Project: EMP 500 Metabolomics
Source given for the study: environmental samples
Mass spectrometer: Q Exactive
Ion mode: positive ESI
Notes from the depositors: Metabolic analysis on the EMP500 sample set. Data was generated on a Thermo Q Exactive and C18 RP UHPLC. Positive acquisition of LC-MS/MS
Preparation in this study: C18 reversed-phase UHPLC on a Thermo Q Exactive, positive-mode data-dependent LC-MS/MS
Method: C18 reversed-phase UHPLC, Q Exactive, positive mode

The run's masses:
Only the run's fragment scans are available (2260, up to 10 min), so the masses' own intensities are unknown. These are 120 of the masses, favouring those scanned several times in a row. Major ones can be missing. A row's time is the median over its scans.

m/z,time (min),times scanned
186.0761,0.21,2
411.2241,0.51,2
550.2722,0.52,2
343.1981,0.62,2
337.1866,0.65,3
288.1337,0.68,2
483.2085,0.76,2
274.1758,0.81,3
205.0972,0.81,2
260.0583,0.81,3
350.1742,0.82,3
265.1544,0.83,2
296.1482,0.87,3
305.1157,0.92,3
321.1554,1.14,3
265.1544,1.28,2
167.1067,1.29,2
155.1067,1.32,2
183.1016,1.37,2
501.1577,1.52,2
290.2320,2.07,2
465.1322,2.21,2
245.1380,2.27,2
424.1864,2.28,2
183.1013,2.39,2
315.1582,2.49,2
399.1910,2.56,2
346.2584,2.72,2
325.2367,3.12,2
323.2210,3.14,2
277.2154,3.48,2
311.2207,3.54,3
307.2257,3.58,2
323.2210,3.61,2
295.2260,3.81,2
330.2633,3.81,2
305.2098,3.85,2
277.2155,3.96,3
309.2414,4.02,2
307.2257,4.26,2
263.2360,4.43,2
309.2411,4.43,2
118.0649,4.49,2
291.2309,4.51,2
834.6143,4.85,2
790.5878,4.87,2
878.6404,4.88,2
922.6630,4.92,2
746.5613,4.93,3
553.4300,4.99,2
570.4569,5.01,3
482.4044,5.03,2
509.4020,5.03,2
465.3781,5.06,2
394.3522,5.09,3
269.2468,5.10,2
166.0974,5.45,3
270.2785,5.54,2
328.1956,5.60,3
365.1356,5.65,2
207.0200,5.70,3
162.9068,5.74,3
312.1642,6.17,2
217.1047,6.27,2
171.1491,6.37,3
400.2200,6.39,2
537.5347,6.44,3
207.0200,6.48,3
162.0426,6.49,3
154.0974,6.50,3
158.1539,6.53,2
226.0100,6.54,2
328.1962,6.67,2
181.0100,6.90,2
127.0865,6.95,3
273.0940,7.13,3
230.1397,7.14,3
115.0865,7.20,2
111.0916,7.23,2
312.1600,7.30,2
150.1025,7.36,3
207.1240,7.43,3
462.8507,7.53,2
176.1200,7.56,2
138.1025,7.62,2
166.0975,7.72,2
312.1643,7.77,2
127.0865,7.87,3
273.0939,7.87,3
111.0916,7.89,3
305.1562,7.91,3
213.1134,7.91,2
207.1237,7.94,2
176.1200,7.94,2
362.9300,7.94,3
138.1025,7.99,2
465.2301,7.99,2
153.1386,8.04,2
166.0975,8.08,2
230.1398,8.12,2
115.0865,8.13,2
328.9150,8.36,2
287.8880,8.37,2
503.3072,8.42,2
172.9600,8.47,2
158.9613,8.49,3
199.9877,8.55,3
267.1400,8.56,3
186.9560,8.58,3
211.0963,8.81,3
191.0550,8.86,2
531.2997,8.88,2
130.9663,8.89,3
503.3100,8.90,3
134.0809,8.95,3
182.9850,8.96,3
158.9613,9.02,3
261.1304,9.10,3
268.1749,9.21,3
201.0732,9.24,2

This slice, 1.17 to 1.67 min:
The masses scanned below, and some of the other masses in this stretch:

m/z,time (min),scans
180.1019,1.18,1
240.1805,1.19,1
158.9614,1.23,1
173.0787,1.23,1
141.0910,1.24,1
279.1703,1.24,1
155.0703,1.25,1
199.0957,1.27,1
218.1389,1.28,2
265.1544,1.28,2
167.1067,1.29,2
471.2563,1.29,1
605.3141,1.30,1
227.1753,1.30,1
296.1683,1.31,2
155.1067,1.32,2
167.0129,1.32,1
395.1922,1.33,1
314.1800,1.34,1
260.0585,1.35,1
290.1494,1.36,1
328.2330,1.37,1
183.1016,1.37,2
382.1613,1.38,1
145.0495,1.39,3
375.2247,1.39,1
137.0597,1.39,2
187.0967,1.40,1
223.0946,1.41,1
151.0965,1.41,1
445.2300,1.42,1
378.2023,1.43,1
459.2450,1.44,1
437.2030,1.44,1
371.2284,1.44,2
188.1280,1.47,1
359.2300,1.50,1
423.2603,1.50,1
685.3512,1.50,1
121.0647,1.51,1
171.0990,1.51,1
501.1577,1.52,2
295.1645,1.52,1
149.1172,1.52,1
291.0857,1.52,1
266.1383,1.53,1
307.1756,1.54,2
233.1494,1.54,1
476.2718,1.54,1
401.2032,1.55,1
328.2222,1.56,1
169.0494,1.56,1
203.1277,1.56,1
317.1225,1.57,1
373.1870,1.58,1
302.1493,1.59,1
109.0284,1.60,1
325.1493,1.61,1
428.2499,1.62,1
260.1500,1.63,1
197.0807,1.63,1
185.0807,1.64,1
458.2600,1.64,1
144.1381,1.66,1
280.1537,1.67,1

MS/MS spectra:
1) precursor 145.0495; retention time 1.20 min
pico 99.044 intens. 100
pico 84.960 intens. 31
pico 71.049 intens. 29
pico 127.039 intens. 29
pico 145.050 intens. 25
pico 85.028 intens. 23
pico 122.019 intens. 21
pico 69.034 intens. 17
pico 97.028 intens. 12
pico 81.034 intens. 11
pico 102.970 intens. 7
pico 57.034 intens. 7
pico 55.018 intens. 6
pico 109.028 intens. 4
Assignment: Ion formula probably C6H9O4+.
Annotated peaks:
145.050 C6H9O4+ (precursor)
127.039 C6H7O3+
109.028 C6H5O2+
99.044 C5H7O2+
97.028 C5H5O2+
85.028 C4H5O2+
81.034 C5H5O+
71.049 C4H7O+
69.034 C4H5O+
57.034 C3H5O+
55.018 C3H3O+

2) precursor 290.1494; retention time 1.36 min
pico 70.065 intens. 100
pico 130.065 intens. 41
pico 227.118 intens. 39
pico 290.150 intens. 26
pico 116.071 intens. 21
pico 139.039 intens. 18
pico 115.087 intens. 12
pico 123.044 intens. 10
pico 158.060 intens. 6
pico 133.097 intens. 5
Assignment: C15H20N3O3+; most likely C15H19N3O3 as [M+H]+. No structure assigned. Likely class: Carboxylic acids and derivatives.
Ranked candidates for C15H19N3O3 [M+H]+:
2-amino-5-[[2-(1H-indol-3-yl)acetyl]amino]pentanoic acid, NC(CCCNC(=O)Cc1c[nH]c2ccccc12)C(=O)O (in silico), p=20%
none of these, p=80%
Annotated peaks:
290.150 C15H20N3O3+ (precursor)
227.118 C14H15N2O+
158.060 C10H8NO+
139.039 C7H7O3+
133.097 C5H13N2O2+
130.065 C9H8N+
123.044 C7H7O2+
116.071 C5H10NO2+
115.087 C5H11N2O+
70.065 C4H8N+

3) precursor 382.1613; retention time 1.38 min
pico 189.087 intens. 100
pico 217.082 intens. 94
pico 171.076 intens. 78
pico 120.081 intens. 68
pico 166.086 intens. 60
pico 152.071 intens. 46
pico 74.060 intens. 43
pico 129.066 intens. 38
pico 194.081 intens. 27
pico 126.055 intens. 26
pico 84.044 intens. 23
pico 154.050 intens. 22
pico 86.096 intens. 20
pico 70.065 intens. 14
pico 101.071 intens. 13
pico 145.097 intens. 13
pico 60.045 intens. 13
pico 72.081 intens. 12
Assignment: C17H24N3O7+; most likely C17H23N3O7 as [M+H]+. No structure assigned.
Ranked candidates for C17H23N3O7 [M+H]+:
Asp-Thr-Phe, CC(O)C(NC(=O)C(N)CC(=O)O)C(=O)NC(Cc1ccccc1)C(=O)O, p=9%
Ser-Glu-Phe, NC(CO)C(=O)NC(CCC(=O)O)C(=O)NC(Cc1ccccc1)C(=O)O, p=7%
Glu-Ser-Phe, NC(CCC(=O)O)C(=O)NC(CO)C(=O)NC(Cc1ccccc1)C(=O)O, p=4%
none of these, p=80%
Annotated peaks:
217.082 C8H13N2O5+
194.081 C10H12NO3+
189.087 C7H13N2O4+
171.076 C7H11N2O3+
166.086 C9H12NO2+
154.050 C7H8NO3+
152.071 C8H10NO2+
145.097 C6H13N2O2+
129.066 C5H9N2O2+
126.055 C6H8NO2+
120.081 C8H10N+
101.071 C4H9N2O+
86.096 C5H12N+
84.044 C4H6NO+
74.060 C3H8NO+
72.081 C4H10N+
70.065 C4H8N+
60.045 C2H6NO+

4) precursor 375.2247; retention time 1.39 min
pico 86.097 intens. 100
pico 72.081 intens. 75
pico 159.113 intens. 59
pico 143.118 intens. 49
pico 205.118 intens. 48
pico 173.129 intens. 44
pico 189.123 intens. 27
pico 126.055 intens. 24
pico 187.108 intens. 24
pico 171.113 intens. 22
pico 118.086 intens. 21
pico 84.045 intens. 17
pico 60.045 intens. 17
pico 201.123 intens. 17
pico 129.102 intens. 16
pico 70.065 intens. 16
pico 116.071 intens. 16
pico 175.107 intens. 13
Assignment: C16H31N4O6+; most likely C16H30N4O6 as [M+H]+. No structure assigned. Likely class: Polypeptides.
Annotated peaks:
205.118 C8H17N2O4+
201.123 C9H17N2O3+
189.123 C8H17N2O3+
187.108 C8H15N2O3+
175.107 C7H15N2O3+
173.129 C8H17N2O2+
171.113 C8H15N2O2+
159.113 C7H15N2O2+
143.118 C7H15N2O+
129.102 C6H13N2O+
126.055 C6H8NO2+
118.086 C5H12NO2+
116.071 C5H10NO2+
86.097 C5H12N+
84.045 C4H6NO+
72.081 C4H10N+
70.065 C4H8N+
60.045 C2H6NO+

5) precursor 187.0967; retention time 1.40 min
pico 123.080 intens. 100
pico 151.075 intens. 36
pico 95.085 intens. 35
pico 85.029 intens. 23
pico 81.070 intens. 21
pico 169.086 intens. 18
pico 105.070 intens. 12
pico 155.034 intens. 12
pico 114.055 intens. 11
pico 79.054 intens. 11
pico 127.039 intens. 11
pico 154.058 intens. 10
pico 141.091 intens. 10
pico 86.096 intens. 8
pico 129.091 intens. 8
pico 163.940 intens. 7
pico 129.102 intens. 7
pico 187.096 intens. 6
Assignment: Ion formula C9H15O4+; adduct and structure open.
Annotated peaks:
187.096 C9H15O4+ (precursor)
169.086 C9H13O3+
151.075 C9H11O2+
141.091 C8H13O2+
129.091 C7H13O2+
127.039 C6H7O3+
123.080 C8H11O+
105.070 C8H9+
95.085 C7H11+
85.029 C4H5O2+
81.070 C6H9+
79.054 C6H7+

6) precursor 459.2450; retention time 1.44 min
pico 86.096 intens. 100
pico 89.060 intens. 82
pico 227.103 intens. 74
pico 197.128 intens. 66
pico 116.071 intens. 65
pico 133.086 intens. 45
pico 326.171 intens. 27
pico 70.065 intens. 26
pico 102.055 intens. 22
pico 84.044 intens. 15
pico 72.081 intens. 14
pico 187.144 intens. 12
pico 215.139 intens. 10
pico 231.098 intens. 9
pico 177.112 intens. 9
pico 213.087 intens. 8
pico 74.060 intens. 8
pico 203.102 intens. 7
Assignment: C20H35N4O8+; most likely C20H34N4O8 as [M+H]+. No structure assigned.
Annotated peaks:
326.171 C15H24N3O5+
231.098 C9H15N2O5+
227.103 C10H15N2O4+
215.139 C10H19N2O3+
213.087 C9H13N2O4+
203.102 C8H15N2O4+
197.128 C10H17N2O2+
187.144 C9H19N2O2+
133.086 C6H13O3+
116.071 C5H10NO2+
102.055 C4H8NO2+
89.060 C4H9O2+
86.096 C5H12N+
84.044 C4H6NO+
74.060 C3H8NO+
72.081 C4H10N+
70.065 C4H8N+

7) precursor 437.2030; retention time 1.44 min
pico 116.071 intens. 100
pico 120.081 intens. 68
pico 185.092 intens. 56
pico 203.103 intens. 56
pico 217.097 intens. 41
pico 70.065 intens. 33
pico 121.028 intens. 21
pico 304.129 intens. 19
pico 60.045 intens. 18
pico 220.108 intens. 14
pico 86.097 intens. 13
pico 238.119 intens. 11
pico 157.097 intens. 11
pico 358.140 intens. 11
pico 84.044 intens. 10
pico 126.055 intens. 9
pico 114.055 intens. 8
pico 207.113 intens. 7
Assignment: C20H29N4O7+; most likely C20H28N4O7 as [M+H]+. No structure assigned. Likely class: Polypeptides.
Ranked candidates for C20H28N4O7 [M+H]+:
NC(Cc1ccccc1)C(=O)NC(CO)C(=O)NC(CO)C(=O)N1CCCC1C(=O)O (in silico), p=16%
none of these, p=84%
Annotated peaks:
358.140 C18H20N3O5+
304.129 C15H18N3O4+
238.119 C11H16N3O3+
220.108 C11H14N3O2+
217.097 C12H13N2O2+
207.113 C11H15N2O2+
203.103 C8H15N2O4+
185.092 C8H13N2O3+
157.097 C7H13N2O2+
126.055 C6H8NO2+
121.028 C7H5O2+
120.081 C8H10N+
116.071 C5H10NO2+
114.055 C5H8NO2+
86.097 C5H12N+
84.044 C4H6NO+
70.065 C4H8N+
60.045 C2H6NO+

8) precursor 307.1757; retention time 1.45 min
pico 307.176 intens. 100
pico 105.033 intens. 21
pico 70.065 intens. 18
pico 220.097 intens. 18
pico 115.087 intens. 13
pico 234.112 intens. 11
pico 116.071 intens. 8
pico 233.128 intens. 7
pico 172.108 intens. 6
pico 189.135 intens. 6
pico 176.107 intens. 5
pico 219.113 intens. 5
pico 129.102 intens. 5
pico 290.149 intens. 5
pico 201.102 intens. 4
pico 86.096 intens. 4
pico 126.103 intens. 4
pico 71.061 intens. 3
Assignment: C15H23N4O3+; most likely C15H22N4O3 as [M+H]+. No structure assigned.
Annotated peaks:
307.176 C15H23N4O3+ (precursor)
290.149 C15H20N3O3+
234.112 C13H16NO3+
233.128 C13H17N2O2+
220.097 C12H14NO3+
219.113 C12H15N2O2+
201.102 C12H13N2O+
189.135 C7H17N4O2+
176.107 C11H14NO+
172.108 C7H14N3O2+
129.102 C6H13N2O+
126.103 C6H12N3+
116.071 C5H10NO2+
115.087 C5H11N2O+
105.033 C7H5O+
86.096 C5H12N+
71.061 C3H7N2+
70.065 C4H8N+

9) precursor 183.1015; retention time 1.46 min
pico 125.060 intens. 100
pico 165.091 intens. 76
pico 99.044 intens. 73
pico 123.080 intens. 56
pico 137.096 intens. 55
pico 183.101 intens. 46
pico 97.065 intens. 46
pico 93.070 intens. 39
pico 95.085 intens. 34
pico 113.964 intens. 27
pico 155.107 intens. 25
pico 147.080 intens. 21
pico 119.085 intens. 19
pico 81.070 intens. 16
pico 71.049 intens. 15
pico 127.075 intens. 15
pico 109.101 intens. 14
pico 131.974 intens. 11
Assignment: Ion formula C10H15O3+; adduct and structure open.
Annotated peaks:
183.101 C10H15O3+ (precursor)
165.091 C10H13O2+
155.107 C9H15O2+
147.080 C10H11O+
137.096 C9H13O+
127.075 C7H11O2+
125.060 C7H9O2+
123.080 C8H11O+
119.085 C9H11+
109.101 C8H13+
99.044 C5H7O2+
97.065 C6H9O+
95.085 C7H11+
93.070 C7H9+
81.070 C6H9+
71.049 C4H7O+

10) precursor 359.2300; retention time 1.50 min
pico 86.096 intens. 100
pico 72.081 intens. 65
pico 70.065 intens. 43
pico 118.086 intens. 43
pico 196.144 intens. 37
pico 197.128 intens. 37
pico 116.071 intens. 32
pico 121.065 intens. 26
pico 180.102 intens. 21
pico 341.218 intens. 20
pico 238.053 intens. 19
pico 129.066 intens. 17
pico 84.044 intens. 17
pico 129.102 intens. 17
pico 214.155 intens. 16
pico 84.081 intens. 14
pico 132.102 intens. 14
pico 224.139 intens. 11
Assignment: C16H31N4O5+; most likely C16H30N4O5 as [M+H]+. No structure assigned.
Ranked candidates for C16H30N4O5 [M+H]+:
Gln-Leu-Val, CC(C)CC(NC(=O)C(N)CCC(N)=O)C(=O)NC(C(=O)O)C(C)C, p=12%
Gln-Ile-Val, CCC(C)C(NC(=O)C(N)CCC(N)=O)C(=O)NC(C(=O)O)C(C)C, p=8%
none of these, p=80%
Annotated peaks:
341.218 C16H29N4O4+
224.139 C11H18N3O2+
214.155 C10H20N3O2+
197.128 C10H17N2O2+
196.144 C10H18N3O+
180.102 C10H14NO2+
132.102 C6H14NO2+
129.102 C6H13N2O+
129.066 C5H9N2O2+
121.065 C8H9O+
118.086 C5H12NO2+
116.071 C5H10NO2+
86.096 C5H12N+
84.081 C5H10N+
84.044 C4H6NO+
72.081 C4H10N+
70.065 C4H8N+

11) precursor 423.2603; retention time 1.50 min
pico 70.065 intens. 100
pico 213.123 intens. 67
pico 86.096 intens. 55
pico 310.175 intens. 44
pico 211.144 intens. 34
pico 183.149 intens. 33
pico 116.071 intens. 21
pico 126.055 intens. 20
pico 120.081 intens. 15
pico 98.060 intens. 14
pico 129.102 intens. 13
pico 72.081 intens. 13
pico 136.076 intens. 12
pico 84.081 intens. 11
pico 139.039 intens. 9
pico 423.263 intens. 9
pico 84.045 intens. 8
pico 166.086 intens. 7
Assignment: C21H35N4O5+; most likely C21H34N4O5 as [M+H]+. No structure assigned. Likely class: Polypeptides.
Ranked candidates for C21H34N4O5 [M+H]+:
CC(C)CC(N)C(=O)N1CCCC1C(=O)N1CCCC1C(=O)N1CCCC1C(=O)O (in silico), p=12%
CCC(C)C(N)C(=O)N1CCCC1C(=O)N1CCCC1C(=O)N1CCCC1C(=O)O (in silico), p=9%
none of these, p=79%
Annotated peaks:
423.263 C21H35N4O5+ (precursor)
310.175 C15H24N3O4+
213.123 C10H17N2O3+
211.144 C11H19N2O2+
183.149 C10H19N2O+
166.086 C9H12NO2+
139.039 C7H7O3+
136.076 C8H10NO+
129.102 C6H13N2O+
126.055 C6H8NO2+
120.081 C8H10N+
116.071 C5H10NO2+
98.060 C5H8NO+
86.096 C5H12N+
84.081 C5H10N+
84.045 C4H6NO+
72.081 C4H10N+
70.065 C4H8N+

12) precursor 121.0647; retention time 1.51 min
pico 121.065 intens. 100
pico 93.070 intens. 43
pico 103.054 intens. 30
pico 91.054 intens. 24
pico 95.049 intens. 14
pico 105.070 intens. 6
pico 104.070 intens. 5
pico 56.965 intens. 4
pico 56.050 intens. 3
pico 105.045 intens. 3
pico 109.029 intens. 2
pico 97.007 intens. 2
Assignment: Ion formula C8H9O+; adduct and structure open.
Annotated peaks:
121.065 C8H9O+ (precursor)
103.054 C8H7+
95.049 C6H7O+
93.070 C7H9+
91.054 C7H7+

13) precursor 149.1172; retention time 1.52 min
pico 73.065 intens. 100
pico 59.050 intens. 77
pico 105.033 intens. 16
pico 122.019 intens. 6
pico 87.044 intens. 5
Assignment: C7H17O3+; most likely C7H16O3 as [M+H]+. No structure assigned.
Annotated peaks:
87.044 C4H7O2+
73.065 C4H9O+
59.050 C3H7O+

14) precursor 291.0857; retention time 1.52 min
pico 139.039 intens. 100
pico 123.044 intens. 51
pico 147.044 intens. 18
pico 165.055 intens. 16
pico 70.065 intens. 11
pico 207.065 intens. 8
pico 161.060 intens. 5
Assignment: [M+H]+ of epicatechin (C15H14O6); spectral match. Oc1cc(O)c2c(c1)OC(c1ccc(O)c(O)c1)C(O)C2 The isomer 3`,4,4`,5,7-Pentahydroxyflavan (Oc1cc(O)c2c(c1)OC(c1ccc(O)c(O)c1)CC2O) fits about as well. Compound class: Phenylpropanoids and polyketides / Flavonoids.
Annotated peaks:
207.065 C11H11O4+
165.055 C9H9O3+
161.060 C10H9O2+
147.044 C9H7O2+
139.039 C7H7O3+
123.044 C7H7O2+

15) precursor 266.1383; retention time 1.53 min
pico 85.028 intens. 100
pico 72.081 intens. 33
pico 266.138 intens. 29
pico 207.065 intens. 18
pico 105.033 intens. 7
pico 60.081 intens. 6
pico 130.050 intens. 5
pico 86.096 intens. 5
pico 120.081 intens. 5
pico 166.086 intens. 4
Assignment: Level 3: C14H20NO4 | [M]+ | Benzoyl-carnitine or isomer | C[N+](C)(C)CC(CC(=O)O)OC(=O)c1ccccc1.
Annotated peaks:
266.138 C14H20NO4+ (precursor)
207.065 C11H11O4+
105.033 C7H5O+
85.028 C4H5O2+
60.081 C3H10N+

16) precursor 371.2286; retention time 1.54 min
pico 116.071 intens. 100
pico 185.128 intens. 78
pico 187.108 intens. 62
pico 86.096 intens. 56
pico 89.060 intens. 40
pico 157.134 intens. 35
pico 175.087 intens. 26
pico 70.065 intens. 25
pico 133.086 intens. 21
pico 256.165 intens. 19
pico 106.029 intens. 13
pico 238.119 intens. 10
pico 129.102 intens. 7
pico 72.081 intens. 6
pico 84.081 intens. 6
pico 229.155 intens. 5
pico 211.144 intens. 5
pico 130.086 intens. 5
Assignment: C17H31N4O5+; most likely C17H30N4O5 as [M+H]+. No structure assigned. Likely class: Polypeptides.
Ranked candidates for C17H30N4O5 [M+H]+:
Ala-Leu-Ala-Pro, CC(C)CC(NC(=O)C(C)N)C(=O)NC(C)C(=O)N1CCCC1C(=O)O, p=15%
none of these, p=85%
Annotated peaks:
256.165 C12H22N3O3+
238.119 C11H16N3O3+
229.155 C11H21N2O3+
211.144 C11H19N2O2+
187.108 C8H15N2O3+
185.128 C9H17N2O2+
175.087 C10H11N2O+
157.134 C8H17N2O+
130.086 C6H12NO2+
129.102 C6H13N2O+
116.071 C5H10NO2+
106.029 C6H4NO+
86.096 C5H12N+
84.081 C5H10N+
72.081 C4H10N+
70.065 C4H8N+

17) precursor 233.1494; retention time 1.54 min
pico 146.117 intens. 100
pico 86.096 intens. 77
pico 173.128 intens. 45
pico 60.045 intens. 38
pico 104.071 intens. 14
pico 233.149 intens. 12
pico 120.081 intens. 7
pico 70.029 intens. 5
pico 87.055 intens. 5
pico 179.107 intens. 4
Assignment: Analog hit: Ser-Ile | CCC(C)C(NC(=O)C(N)CO)C(=O)O | [M+H]+ | delta +14.0157 | +CH2. Likely C10H20N2O4, observed as [M+H]+. Most simply one more CH2 (methylated form or homolog), position undetermined. The link is tentative.
Annotated peaks:
233.149 C10H21N2O4+ (precursor)
173.128 C8H17N2O2+
146.117 C7H16NO2+
87.055 C3H7N2O+
86.096 C5H12N+
60.045 C2H6NO+

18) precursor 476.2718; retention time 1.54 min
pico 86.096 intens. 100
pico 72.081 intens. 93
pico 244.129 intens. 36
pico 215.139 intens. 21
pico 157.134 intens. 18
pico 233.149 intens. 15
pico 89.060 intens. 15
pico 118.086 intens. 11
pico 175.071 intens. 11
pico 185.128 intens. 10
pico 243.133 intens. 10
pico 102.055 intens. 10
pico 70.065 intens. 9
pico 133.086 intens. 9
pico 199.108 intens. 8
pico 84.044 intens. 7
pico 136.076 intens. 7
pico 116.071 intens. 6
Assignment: Ion formula probably C20H38N5O8+.
Annotated peaks:
244.129 C10H18N3O4+
243.133 C11H19N2O4+
233.149 C10H21N2O4+
215.139 C10H19N2O3+
199.108 C9H15N2O3+
185.128 C9H17N2O2+
175.071 C6H11N2O4+
157.134 C8H17N2O+
136.076 C8H10NO+
133.086 C6H13O3+
118.086 C5H12NO2+
116.071 C5H10NO2+
102.055 C4H8NO2+
89.060 C4H9O2+
86.096 C5H12N+
84.044 C4H6NO+
72.081 C4H10N+
70.065 C4H8N+

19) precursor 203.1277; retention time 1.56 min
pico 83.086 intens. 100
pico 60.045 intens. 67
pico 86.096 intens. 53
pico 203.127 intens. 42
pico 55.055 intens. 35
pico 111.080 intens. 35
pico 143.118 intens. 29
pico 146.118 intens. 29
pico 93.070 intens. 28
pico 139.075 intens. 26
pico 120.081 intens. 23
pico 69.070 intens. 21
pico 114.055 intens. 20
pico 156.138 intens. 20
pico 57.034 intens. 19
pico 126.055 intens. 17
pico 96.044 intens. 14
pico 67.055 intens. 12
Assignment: Low-mass fragments fit 120.081 C8H10N+, 86.096 C5H12N+, 83.086 C6H11+, 69.070 C5H9+, 67.055 C5H7+, 57.034 C3H5O+, 55.055 C4H7+. Possible markers: 120.081 (phenylalanine immonium), 86.096 (leucine or isoleucine immonium).

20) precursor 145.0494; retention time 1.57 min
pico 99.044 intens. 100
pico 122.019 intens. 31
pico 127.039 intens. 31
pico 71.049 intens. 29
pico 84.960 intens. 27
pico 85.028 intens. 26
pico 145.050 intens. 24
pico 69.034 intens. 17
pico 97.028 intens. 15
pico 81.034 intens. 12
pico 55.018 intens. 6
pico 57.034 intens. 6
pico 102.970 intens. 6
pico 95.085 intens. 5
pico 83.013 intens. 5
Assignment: Ion formula probably C6H9O4+.
Annotated peaks:
145.050 C6H9O4+ (precursor)
127.039 C6H7O3+
99.044 C5H7O2+
97.028 C5H5O2+
85.028 C4H5O2+
83.013 C4H3O2+
81.034 C5H5O+
71.049 C4H7O+
69.034 C4H5O+
57.034 C3H5O+
55.018 C3H3O+

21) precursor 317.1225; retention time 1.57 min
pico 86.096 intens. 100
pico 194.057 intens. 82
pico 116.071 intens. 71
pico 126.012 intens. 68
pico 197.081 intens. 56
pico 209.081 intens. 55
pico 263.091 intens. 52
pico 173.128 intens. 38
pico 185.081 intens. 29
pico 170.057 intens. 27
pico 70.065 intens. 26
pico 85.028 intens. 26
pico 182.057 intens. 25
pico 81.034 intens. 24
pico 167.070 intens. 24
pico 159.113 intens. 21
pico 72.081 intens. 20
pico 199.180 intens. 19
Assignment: Neutral losses: 3 H2O to 263.091, C5H8O4 to 185.081. Low-mass fragments fit 116.071 C5H10NO2+, 86.096 C5H12N+, 85.028 C4H5O2+, 72.081 C4H10N+, 70.065 C4H8N+. Possible markers: 86.096 (leucine or isoleucine immonium), 70.065 (proline immonium).

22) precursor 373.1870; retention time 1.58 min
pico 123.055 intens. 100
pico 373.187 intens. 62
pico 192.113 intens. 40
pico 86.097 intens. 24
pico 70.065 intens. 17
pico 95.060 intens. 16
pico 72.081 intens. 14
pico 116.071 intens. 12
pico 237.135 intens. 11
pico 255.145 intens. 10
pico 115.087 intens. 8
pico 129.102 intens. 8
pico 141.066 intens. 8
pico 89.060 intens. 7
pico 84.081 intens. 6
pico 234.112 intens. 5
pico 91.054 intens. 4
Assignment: C19H25N4O4+; most likely C19H24N4O4 as [M+H]+. No structure assigned.
Annotated peaks:
373.187 C19H25N4O4+ (precursor)
255.145 C11H19N4O3+
237.135 C11H17N4O2+
234.112 C13H16NO3+
192.113 C10H14N3O+
141.066 C6H9N2O2+
129.102 C6H13N2O+
123.055 C6H7N2O+
116.071 C5H10NO2+
115.087 C5H11N2O+
95.060 C5H7N2+
91.054 C7H7+
86.097 C5H12N+
84.081 C5H10N+
72.081 C4H10N+
70.065 C4H8N+

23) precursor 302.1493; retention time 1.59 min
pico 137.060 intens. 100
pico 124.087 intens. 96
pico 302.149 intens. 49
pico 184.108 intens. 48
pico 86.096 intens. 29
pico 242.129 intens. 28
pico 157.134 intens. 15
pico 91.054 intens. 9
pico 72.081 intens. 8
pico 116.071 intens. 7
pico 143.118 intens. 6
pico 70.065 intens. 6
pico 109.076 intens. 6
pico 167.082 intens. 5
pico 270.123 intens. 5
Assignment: C16H20N3O3+; most likely C16H19N3O3 as [M+H]+. No structure assigned.
Ranked candidates for C16H19N3O3 [M+H]+:
COC(=O)C(Cc1ccc(O)cc1)Nc1nc(C)cc(C)n1, p=14%
none of these, p=86%
Annotated peaks:
302.149 C16H20N3O3+ (precursor)
270.123 C15H16N3O2+
242.129 C14H16N3O+
184.108 C8H14N3O2+
167.082 C8H11N2O2+
143.118 C7H15N2O+
137.060 C8H9O2+
124.087 C6H10N3+
116.071 C5H10NO2+
109.076 C6H9N2+
91.054 C7H7+
86.096 C5H12N+
72.081 C4H10N+
70.065 C4H8N+

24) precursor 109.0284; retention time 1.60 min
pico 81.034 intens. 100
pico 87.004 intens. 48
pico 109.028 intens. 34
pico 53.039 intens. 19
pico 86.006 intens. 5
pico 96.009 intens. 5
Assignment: Ion formula C6H5O2+; adduct and structure open. Possibly formed in the source.
Annotated peaks:
109.028 C6H5O2+ (precursor)
81.034 C5H5O+
53.039 C4H5+

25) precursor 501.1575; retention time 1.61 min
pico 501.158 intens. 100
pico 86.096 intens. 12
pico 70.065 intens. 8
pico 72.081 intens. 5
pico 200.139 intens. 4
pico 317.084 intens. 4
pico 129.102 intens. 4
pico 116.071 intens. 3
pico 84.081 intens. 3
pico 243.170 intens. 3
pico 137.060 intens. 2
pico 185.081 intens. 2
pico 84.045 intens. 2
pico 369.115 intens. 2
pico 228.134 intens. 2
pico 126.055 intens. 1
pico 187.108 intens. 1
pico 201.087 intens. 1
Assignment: Neutral losses: C5H8O4 to 369.115. Low-mass fragments fit 116.071 C5H10NO2+, 86.096 C5H12N+, 84.081 C5H10N+, 84.045 C4H6NO+, 72.081 C4H10N+, 70.065 C4H8N+. Possible markers: 86.096 (leucine or isoleucine immonium), 84.081 (lysine or pipecolate immonium), 70.065 (proline immonium).

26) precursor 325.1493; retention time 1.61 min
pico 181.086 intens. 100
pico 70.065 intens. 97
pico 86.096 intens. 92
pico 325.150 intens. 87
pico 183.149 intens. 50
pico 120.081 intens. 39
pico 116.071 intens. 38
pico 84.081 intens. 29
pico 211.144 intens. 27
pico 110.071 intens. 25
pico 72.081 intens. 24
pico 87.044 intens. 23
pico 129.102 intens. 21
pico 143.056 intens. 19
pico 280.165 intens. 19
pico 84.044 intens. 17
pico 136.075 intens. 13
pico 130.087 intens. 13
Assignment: Low-mass fragments fit 130.087 C6H12NO2+, 120.081 C8H10N+, 116.071 C5H10NO2+, 87.044 C4H7O2+, 86.096 C5H12N+, 84.081 C5H10N+, 84.044 C4H6NO+, 72.081 C4H10N+, 70.065 C4H8N+. Possible markers: 120.081 (phenylalanine immonium), 86.096 (leucine or isoleucine immonium), 84.081 (lysine or pipecolate immonium).

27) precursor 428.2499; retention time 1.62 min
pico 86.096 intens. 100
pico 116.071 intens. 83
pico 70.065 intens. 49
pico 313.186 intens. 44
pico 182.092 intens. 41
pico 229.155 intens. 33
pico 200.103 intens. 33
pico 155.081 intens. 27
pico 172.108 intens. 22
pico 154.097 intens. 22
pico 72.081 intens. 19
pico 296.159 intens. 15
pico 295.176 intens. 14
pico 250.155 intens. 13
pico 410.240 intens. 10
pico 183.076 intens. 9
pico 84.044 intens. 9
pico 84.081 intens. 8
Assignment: C19H34N5O6+; most likely C19H33N5O6 as [M+H]+. No structure assigned.
Ranked candidates for C19H33N5O6 [M+H]+:
CC(C)CC(NC(=O)C(C)NC(=O)C(N)CCC(N)=O)C(=O)N1CCCC1C(=O)O (in silico), p=13%
CCC(C)C(NC(=O)C(C)NC(=O)C(N)CCC(N)=O)C(=O)N1CCCC1C(=O)O (in silico), p=10%
none of these, p=77%
Annotated peaks:
410.240 C19H32N5O5+
313.186 C14H25N4O4+
296.159 C14H22N3O4+
295.176 C14H23N4O3+
250.155 C13H20N3O2+
229.155 C11H21N2O3+
200.103 C8H14N3O3+
183.076 C8H11N2O3+
182.092 C8H12N3O2+
172.108 C7H14N3O2+
155.081 C7H11N2O2+
154.097 C7H12N3O+
116.071 C5H10NO2+
86.096 C5H12N+
84.081 C5H10N+
84.044 C4H6NO+
72.081 C4H10N+
70.065 C4H8N+

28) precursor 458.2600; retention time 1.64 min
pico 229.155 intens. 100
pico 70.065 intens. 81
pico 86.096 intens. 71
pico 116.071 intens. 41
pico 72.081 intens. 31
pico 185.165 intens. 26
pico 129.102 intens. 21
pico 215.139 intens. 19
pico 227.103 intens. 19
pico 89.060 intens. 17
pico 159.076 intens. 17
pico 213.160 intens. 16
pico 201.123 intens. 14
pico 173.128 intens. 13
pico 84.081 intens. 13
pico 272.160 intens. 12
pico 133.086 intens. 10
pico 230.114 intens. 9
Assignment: C20H36N5O7+; most likely C20H35N5O7 as [M+H]+. No structure assigned.
Annotated peaks:
272.160 C12H22N3O4+
230.114 C9H16N3O4+
229.155 C11H21N2O3+
227.103 C10H15N2O4+
215.139 C10H19N2O3+
213.160 C11H21N2O2+
201.123 C9H17N2O3+
185.165 C10H21N2O+
173.128 C8H17N2O2+
159.076 C6H11N2O3+
133.086 C6H13O3+
129.102 C6H13N2O+
116.071 C5H10NO2+
89.060 C4H9O2+
86.096 C5H12N+
84.081 C5H10N+
72.081 C4H10N+
70.065 C4H8N+

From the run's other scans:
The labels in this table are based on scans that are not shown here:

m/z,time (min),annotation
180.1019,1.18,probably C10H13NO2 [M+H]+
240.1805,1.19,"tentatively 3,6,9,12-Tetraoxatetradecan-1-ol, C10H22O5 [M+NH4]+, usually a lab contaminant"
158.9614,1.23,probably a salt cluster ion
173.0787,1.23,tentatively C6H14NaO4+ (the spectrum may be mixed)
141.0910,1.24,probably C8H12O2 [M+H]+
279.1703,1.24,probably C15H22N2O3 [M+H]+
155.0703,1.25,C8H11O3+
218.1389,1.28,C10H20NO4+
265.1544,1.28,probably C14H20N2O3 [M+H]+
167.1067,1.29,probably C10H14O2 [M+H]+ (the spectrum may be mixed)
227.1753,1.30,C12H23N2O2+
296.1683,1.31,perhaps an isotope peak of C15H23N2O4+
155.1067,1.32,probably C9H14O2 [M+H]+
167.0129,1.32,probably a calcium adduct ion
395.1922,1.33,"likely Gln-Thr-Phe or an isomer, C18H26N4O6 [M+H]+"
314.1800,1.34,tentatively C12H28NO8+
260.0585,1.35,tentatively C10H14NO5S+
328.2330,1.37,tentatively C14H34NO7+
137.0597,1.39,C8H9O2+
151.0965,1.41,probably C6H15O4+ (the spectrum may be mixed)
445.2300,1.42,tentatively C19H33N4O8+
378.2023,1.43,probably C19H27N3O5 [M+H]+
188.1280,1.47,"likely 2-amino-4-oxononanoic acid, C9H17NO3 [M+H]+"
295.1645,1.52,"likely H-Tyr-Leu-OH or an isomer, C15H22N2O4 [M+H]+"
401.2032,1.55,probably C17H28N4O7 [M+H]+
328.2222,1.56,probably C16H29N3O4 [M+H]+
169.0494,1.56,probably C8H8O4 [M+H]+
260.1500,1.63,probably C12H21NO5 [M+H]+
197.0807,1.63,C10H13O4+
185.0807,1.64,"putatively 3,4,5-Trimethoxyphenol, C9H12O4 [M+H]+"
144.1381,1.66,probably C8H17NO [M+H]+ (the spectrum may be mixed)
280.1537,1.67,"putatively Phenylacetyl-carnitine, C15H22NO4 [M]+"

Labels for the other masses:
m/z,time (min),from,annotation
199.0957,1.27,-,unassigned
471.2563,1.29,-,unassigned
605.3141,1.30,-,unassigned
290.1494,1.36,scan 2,probably C15H19N3O3 [M+H]+
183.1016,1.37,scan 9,C10H15O3+
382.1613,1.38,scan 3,probably C17H23N3O7 [M+H]+
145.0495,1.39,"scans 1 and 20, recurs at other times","tentatively C6H9O4+ (perhaps background, or a peak's tail)"
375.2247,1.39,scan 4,probably C16H30N4O6 [M+H]+
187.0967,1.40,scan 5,C9H15O4+
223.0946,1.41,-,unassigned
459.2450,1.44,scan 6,probably C20H34N4O8 [M+H]+
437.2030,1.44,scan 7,probably C20H28N4O7 [M+H]+
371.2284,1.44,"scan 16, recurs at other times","probably C17H30N4O5 [M+H]+ (perhaps background, or a peak's tail)"
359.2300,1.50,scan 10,probably C16H30N4O5 [M+H]+
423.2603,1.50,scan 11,probably C21H34N4O5 [M+H]+
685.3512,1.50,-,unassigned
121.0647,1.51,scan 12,C8H9O+
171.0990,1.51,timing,probably [M+Na]+ of the molecule that gives 149.1172 (C7H16O3)
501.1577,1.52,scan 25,unassigned
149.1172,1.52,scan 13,probably C7H16O3 [M+H]+
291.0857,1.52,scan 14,"putatively epicatechin or an isomer, C15H14O6 [M+H]+"
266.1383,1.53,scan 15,"tentatively Benzoyl-carnitine or an isomer, C14H20NO4 [M]+"
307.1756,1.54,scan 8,probably C15H22N4O3 [M+H]+
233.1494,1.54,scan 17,probably C10H20N2O4 [M+H]+
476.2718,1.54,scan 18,tentatively C20H38N5O8+
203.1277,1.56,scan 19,unassigned
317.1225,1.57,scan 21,unassigned
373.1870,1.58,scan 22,probably C19H24N4O4 [M+H]+
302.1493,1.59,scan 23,probably C16H19N3O3 [M+H]+
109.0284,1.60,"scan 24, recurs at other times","C6H5O2+ (perhaps background, or a peak's tail)"
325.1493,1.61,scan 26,unassigned
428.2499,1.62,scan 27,probably C19H33N5O6 [M+H]+
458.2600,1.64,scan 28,probably C20H35N5O7 [M+H]+

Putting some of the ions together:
- At 1.52 min, 2 masses probably come from one molecule, C7H16O3: 149.1172 [M+H]+ and 171.0990 [M+Na]+.